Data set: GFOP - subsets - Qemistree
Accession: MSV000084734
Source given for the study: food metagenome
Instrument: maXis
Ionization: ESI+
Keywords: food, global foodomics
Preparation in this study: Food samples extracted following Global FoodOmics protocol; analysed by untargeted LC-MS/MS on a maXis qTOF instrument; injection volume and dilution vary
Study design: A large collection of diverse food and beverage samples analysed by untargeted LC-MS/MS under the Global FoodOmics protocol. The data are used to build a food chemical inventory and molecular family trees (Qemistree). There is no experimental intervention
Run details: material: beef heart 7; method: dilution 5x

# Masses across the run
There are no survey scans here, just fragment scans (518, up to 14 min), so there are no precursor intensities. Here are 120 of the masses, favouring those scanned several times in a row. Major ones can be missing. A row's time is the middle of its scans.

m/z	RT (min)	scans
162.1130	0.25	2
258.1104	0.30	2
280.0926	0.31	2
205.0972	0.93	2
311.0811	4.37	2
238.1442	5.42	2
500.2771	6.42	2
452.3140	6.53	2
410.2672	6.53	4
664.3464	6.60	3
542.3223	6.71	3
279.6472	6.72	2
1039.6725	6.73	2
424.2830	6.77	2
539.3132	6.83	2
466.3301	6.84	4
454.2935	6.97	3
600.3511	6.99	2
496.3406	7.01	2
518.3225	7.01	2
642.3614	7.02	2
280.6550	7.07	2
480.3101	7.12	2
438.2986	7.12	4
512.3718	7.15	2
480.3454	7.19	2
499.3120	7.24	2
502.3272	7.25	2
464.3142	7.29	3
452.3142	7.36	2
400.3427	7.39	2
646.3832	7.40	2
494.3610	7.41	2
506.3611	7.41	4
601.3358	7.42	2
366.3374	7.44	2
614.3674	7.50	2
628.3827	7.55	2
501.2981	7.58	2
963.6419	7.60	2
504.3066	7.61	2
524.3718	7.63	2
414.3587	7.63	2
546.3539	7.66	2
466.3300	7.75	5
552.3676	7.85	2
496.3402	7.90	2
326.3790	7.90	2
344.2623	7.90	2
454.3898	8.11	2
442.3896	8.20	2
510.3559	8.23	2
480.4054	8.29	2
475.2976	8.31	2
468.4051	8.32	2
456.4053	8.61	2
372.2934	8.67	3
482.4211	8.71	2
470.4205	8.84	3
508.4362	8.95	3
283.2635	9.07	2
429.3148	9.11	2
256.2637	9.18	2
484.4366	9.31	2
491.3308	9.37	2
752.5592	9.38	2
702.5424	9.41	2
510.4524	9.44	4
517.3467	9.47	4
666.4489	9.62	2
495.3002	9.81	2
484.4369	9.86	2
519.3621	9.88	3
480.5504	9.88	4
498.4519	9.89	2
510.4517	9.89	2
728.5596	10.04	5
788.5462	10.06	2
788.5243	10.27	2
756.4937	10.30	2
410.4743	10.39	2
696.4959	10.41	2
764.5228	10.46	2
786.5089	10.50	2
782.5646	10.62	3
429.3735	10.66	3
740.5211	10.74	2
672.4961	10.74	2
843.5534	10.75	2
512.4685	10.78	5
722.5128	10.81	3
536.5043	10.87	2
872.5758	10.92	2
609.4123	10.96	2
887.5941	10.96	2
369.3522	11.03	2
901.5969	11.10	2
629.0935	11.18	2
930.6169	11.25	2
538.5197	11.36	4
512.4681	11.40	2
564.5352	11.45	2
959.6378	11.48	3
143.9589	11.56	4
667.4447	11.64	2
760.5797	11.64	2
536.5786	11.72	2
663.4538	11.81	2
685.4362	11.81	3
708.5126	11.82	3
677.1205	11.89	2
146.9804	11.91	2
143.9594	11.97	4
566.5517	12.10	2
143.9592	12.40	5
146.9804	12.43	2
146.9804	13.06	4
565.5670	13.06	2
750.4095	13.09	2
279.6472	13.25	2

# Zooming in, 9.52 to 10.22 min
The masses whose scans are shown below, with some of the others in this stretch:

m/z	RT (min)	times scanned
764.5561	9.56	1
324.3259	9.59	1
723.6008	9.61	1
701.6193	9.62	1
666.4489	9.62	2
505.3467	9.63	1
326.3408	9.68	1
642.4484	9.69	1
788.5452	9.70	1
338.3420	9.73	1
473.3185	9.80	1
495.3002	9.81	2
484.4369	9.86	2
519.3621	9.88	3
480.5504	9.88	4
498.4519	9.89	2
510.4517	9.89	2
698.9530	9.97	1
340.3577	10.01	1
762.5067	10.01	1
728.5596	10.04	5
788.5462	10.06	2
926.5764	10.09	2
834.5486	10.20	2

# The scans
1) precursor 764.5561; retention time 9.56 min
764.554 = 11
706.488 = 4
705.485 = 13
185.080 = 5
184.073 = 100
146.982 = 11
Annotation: Ion formula probably C42H80NNaO7P+.
Peak formulas, by exact mass:
  146.982: C2H5NaO4P+
  705.485: C39H71NaO7P+ loss of C3H9N
  764.554: C42H80NNaO7P+ (precursor)

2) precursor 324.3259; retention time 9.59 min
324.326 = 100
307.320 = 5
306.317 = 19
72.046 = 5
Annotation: C21H42NO+; most likely C21H41NO as [M+H]+. No structure assigned.
Peak formulas, by exact mass:
  306.317: C21H40N+ loss of H2O
  324.326: C21H42NO+ (precursor)

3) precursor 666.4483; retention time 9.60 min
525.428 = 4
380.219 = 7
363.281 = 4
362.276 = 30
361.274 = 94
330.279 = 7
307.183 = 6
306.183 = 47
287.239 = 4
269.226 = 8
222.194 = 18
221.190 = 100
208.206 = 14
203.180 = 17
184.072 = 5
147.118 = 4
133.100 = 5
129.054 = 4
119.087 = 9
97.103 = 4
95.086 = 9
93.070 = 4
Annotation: Small ions: 119.087 C9H11+, 95.086 C7H11+.

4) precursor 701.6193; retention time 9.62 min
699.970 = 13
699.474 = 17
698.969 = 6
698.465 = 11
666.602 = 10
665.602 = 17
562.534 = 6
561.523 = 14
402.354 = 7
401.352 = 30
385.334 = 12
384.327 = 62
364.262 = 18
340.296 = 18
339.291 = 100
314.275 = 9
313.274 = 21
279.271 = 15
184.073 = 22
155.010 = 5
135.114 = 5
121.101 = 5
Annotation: C44H81N2O4+; most likely C44H80N2O4 as [M+H]+. No structure assigned. This scan alone may not settle the call.
Candidates for C44H80N2O4 [M+H]+, with the chance of each:
  CCCCCCC(O)CCCCCCCCCCC(=O)NCc1cccc(CNC(=O)CCCCCCCCCCC(O)CCCCCC)c1 (10%)
  CCCCCCC(O)CCCCCCCCCCC(=O)NCc1ccc(CNC(=O)CCCCCCCCCCC(O)CCCCCC)cc1 (5%)
  not listed (85%)
Peak formulas, by exact mass:
  121.101: C9H13+
  135.114: C5H15N2O2+
  155.010: C5H3N2O4+
  313.274: C19H37O3+
  339.291: C21H39O3+
  364.262: C22H36O4+•
  384.327: C26H42NO+
  385.334: C23H45O4+
  665.602: C44H77N2O2+ loss of 2 H2O

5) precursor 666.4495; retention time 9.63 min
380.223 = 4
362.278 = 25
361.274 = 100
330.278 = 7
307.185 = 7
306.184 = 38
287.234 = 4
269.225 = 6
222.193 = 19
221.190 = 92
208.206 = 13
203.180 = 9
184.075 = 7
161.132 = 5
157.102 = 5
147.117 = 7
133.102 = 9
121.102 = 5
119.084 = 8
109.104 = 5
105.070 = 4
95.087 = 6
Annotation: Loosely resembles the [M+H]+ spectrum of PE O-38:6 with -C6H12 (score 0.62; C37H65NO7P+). Small ions: 133.102 C10H13+.

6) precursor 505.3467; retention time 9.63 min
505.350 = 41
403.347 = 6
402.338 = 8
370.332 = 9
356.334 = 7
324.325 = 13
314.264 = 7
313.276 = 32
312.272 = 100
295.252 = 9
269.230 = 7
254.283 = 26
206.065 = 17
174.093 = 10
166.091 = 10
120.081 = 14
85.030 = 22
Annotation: C29H49N2O3S+; most likely C29H48N2O3S as [M+H]+. No structure assigned.

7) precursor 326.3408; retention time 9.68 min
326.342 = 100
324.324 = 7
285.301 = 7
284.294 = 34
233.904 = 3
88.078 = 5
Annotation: The ion is C21H44NO+. This scan alone may not settle the call.

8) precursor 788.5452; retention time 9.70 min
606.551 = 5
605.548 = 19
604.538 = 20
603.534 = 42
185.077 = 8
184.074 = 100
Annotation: [M+H]+ of PS 36:2, C42H78NO10P (rule-based lipid annotation). Only the total of carbons and double bonds is known.

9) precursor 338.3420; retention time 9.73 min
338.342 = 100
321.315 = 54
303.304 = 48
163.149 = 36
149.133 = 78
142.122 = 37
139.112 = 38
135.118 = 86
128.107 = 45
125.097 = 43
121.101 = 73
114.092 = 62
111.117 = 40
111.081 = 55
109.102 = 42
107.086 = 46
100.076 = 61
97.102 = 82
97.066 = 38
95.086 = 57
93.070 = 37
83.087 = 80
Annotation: C22H44NO+; most likely C22H43NO as [M+H]+. No structure assigned.
Peak formulas, by exact mass:
  83.087: C6H11+
  93.070: C7H9+
  95.086: C7H11+
  97.066: C6H9O+
  97.102: C7H13+
  100.076: C5H10NO+
  107.086: C8H11+
  109.102: C8H13+
  111.081: C7H11O+
  111.117: C8H15+
  114.092: C6H12NO+
  121.101: C9H13+
  125.097: C8H13O+
  128.107: C7H14NO+
  135.118: C10H15+
  139.112: C9H15O+ loss of C13H29N
  142.122: C8H16NO+ loss of C14H28
  149.133: C11H17+
  163.149: C12H19+
  338.342: C22H44NO+ (precursor)

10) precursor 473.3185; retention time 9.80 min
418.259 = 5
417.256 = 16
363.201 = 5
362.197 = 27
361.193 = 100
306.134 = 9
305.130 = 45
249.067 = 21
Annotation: C29H46O3P+; most likely C29H45O3P as [M+H]+. No structure assigned.

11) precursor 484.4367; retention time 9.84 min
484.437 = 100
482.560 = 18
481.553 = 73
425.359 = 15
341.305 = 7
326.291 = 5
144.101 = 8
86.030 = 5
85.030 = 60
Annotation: Ion formula probably C29H58NO4+.

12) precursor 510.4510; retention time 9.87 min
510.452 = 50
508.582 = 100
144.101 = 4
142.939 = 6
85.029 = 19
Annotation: Ion formula probably C31H60NO4+.

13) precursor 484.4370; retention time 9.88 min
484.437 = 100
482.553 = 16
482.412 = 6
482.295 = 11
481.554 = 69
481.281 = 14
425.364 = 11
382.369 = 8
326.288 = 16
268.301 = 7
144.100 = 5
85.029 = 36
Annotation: Ion formula probably C29H58NO4+.

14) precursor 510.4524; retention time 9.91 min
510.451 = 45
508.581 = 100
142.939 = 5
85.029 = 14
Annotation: Ion formula probably C31H60NO4+.

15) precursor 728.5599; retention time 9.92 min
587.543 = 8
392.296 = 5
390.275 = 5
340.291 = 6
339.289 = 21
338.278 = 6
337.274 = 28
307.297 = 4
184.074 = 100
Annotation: The ion is C41H79NO7P+.
Peak formulas, by exact mass:
  337.274: C21H37O3+
  392.296: C27H38NO+
  587.543: C39H71O3+ loss of C2H8NO4P

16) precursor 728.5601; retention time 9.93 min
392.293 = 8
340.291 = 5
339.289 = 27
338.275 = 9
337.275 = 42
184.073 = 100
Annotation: The ion is C41H79NO7P+. Likely class: Glycerophospholipids.
Peak formulas, by exact mass:
  337.275: C21H37O3+

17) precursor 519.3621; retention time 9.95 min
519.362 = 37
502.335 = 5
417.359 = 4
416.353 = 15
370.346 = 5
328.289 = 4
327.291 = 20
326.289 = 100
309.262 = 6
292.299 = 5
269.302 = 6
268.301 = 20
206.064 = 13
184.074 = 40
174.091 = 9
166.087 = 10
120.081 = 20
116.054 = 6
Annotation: Small ions: 166.087 C9H12NO2+, 120.081 C8H10N+. Commonly read as 120.081 (phenylalanine immonium), though other structures fit.

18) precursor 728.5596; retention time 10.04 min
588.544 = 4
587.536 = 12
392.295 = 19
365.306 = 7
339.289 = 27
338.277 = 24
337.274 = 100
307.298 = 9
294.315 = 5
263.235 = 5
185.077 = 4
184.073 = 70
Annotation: The ion is C41H79NO7P+.

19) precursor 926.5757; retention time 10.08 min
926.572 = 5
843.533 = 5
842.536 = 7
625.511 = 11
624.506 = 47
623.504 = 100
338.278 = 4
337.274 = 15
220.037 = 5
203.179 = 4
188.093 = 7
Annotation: [M+H]+ of C49H84NO13P; a weak lead is CCC=CCC=CCC=CCC=CCC=CCC=CCCC(=O)OC(COC(=O)CCCCCCCCCCCCCCC)COP(=O)(O)OCCNCC1(O)OCC(O)C(O)C1O or something close to it.
Peak formulas, by exact mass:
  188.093: C8H14NO4+
  623.504: C34H72O7P+
  842.536: C48H77NO9P+
  926.572: C49H85NO13P+ (precursor)

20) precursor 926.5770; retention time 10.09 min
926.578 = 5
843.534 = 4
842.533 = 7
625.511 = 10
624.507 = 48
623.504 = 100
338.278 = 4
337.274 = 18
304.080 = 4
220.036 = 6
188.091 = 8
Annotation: [M+H]+ of C49H84NO13P; a weak lead is CCC=CCC=CCC=CCC=CCC=CCC=CCCC(=O)OC(COC(=O)CCCCCCCCCCCCCCC)COP(=O)(O)OCCNCC1(O)OCC(O)C(O)C1O or something close to it.
Peak formulas, by exact mass:
  304.080: C8H19NO9P+
  337.274: C21H37O3+
  623.504: C34H72O7P+
  926.578: C49H85NO13P+ (precursor)

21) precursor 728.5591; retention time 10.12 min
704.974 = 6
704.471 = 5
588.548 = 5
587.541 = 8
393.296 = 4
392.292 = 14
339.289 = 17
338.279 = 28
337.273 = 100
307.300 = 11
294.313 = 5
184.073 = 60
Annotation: The ion is C41H79NO7P+.

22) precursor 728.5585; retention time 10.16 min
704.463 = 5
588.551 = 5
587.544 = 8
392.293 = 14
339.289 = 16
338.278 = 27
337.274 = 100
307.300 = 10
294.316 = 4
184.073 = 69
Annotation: The ion is C41H79NO7P+. Likely class: Glycerophospholipids.
Peak formulas, by exact mass:
  307.300: C21H39O+
  337.274: C21H37O3+
  392.293: C20H43NO4P+
  587.544: C39H71O3+ loss of C2H8NO4P
  588.551: C35H75NO3P+ loss of C6H4O4

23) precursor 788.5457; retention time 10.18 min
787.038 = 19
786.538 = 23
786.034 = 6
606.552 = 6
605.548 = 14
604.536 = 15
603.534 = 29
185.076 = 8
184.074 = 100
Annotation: C42H79NO10P+; most likely C42H78NO10P as [M+H]+. No structure assigned.

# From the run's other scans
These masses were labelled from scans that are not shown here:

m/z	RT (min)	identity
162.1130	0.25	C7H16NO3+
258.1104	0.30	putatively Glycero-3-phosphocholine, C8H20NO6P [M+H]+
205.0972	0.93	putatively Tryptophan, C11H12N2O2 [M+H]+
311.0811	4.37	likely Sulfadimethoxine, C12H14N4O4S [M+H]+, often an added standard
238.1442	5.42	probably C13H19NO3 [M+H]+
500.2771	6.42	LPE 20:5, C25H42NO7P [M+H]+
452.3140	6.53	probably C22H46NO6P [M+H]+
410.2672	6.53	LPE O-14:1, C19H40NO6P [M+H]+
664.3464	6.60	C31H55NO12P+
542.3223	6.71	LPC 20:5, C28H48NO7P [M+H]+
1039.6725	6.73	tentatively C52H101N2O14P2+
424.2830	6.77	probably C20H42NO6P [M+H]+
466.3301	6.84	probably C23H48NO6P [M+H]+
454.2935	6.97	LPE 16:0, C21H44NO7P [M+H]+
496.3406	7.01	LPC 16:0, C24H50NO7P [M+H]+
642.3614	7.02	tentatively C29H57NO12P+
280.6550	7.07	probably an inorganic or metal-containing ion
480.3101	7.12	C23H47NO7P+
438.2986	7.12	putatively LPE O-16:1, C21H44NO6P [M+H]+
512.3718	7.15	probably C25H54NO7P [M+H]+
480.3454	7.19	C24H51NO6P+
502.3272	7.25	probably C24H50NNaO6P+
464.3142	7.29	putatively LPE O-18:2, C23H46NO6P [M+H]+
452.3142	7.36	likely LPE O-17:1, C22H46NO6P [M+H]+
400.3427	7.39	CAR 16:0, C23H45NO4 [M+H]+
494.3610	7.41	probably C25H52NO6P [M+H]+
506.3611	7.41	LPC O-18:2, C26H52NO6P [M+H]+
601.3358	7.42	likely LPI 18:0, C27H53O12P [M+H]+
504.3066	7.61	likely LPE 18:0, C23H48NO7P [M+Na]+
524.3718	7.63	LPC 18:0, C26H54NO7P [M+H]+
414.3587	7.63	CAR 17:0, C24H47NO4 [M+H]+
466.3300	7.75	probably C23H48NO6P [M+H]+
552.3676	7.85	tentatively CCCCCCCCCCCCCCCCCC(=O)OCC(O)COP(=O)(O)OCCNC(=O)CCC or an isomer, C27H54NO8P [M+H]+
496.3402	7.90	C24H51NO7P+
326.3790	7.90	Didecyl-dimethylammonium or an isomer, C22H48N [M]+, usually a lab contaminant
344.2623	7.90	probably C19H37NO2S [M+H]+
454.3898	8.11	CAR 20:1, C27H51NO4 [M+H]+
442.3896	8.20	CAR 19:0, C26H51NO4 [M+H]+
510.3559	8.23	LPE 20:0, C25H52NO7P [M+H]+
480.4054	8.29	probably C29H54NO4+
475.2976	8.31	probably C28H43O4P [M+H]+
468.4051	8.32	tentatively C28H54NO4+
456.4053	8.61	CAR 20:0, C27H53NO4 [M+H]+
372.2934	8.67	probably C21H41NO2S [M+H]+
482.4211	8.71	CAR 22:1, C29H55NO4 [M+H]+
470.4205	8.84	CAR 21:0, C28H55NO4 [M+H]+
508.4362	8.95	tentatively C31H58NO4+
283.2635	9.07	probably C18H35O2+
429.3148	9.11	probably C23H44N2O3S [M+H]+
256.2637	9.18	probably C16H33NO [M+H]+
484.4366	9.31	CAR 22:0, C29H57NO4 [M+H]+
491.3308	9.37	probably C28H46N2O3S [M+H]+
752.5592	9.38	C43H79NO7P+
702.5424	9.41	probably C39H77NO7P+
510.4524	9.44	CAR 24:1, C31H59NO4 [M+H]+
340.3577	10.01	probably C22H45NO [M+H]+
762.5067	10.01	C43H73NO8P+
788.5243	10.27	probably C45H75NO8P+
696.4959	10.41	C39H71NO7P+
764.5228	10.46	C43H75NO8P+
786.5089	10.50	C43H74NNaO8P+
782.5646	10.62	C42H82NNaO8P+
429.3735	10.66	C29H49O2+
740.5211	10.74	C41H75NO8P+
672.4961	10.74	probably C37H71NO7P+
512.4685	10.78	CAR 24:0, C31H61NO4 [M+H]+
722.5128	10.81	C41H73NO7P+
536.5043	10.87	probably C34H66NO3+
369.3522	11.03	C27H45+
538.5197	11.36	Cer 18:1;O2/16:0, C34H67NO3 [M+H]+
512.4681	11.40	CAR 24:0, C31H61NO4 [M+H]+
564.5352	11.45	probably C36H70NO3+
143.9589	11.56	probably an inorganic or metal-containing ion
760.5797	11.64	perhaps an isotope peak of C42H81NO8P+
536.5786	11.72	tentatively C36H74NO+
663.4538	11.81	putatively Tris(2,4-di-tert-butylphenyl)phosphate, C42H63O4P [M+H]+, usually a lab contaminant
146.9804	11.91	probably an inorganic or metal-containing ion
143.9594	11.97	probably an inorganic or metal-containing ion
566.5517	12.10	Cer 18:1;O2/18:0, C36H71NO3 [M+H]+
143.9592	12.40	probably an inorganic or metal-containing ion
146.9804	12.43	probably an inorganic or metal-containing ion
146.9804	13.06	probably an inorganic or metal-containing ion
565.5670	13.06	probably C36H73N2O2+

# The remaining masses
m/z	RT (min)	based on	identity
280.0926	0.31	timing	probably [M+Na]+ of the molecule that gives 258.1104 (putatively Glycero-3-phosphocholine)
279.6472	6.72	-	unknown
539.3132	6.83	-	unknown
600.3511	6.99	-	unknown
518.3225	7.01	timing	probably [M+Na]+ of the molecule that gives 496.3406 (LPC 16:0)
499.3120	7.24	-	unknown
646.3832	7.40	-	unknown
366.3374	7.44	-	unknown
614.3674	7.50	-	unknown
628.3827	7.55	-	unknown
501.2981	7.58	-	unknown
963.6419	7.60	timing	probably [2M+H]+ of the molecule that gives 504.3066 (likely LPE 18:0)
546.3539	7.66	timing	probably [M+Na]+ of the molecule that gives 524.3718 (LPC 18:0)
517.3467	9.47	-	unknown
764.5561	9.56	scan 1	tentatively C42H80NNaO7P+
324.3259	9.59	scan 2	probably C21H41NO [M+H]+
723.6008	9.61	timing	probably [M+Na]+ of the molecule that gives 701.6193 (C44H80N2O4)
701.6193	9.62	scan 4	probably C44H80N2O4 [M+H]+
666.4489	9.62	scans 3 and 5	unknown
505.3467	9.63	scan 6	probably C29H48N2O3S [M+H]+
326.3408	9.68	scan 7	probably C21H44NO+
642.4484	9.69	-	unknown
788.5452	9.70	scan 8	PS 36:2, C42H78NO10P [M+H]+
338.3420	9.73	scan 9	probably C22H43NO [M+H]+
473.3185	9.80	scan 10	probably C29H45O3P [M+H]+
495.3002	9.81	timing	probably [M+Na]+ of the molecule that gives 473.3185 (C29H45O3P)
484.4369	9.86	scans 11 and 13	tentatively C29H58NO4+
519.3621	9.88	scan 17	unknown
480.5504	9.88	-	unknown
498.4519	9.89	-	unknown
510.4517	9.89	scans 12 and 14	tentatively C31H60NO4+
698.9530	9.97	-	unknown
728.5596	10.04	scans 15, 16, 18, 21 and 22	C41H79NO7P+
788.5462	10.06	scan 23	probably C42H78NO10P [M+H]+
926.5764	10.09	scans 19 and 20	tentatively CCC=CCC=CCC=CCC=CCC=CCC=CCCC(=O)OC(COC(=O)CCCCCCCCCCCCCCC)COP(=O)(O)OCCNCC1(O)OCC(O)C(O)C1O or an isomer, C49H84NO13P [M+H]+
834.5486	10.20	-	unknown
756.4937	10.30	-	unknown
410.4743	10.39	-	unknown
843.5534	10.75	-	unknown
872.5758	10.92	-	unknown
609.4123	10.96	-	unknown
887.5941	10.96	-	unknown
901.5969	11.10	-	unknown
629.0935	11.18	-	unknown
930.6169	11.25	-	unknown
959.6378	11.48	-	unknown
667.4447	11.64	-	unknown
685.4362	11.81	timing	probably [M+Na]+ of the molecule that gives 663.4538 (putatively Tris(2,4-di-tert-butylphenyl)phosphate), usually a lab contaminant
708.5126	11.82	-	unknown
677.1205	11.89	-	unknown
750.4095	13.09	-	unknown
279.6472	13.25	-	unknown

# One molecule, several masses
- At 0.30 min, 2 masses probably come from one molecule, putatively Glycero-3-phosphocholine (C8H20NO6P): 258.1104 [M+H]+ and 280.0926 [M+Na]+.
- At 7.01 min, 2 masses probably come from one molecule, LPC 16:0 (C24H50NO7P): 496.3406 [M+H]+ and 518.3225 [M+Na]+.
- At 7.61 min, 2 masses probably come from one molecule, likely LPE 18:0 (C23H48NO7P): 504.3066 [M+Na]+ and 963.6419 [2M+H]+.
- At 7.63 min, 2 masses probably come from one molecule, LPC 18:0 (C26H54NO7P): 524.3718 [M+H]+ and 546.3539 [M+Na]+.
- At 9.62 min, 2 masses probably come from one molecule, C44H80N2O4: 701.6193 [M+H]+ and 723.6008 [M+Na]+.
- At 9.80 min, 2 masses probably come from one molecule, C29H45O3P: 473.3185 [M+H]+ and 495.3002 [M+Na]+.
- At 11.81 min, 2 masses probably come from one molecule, putatively Tris(2,4-di-tert-butylphenyl)phosphate (C42H63O4P), usually a lab contaminant: 663.4538 [M+H]+ and 685.4362 [M+Na]+.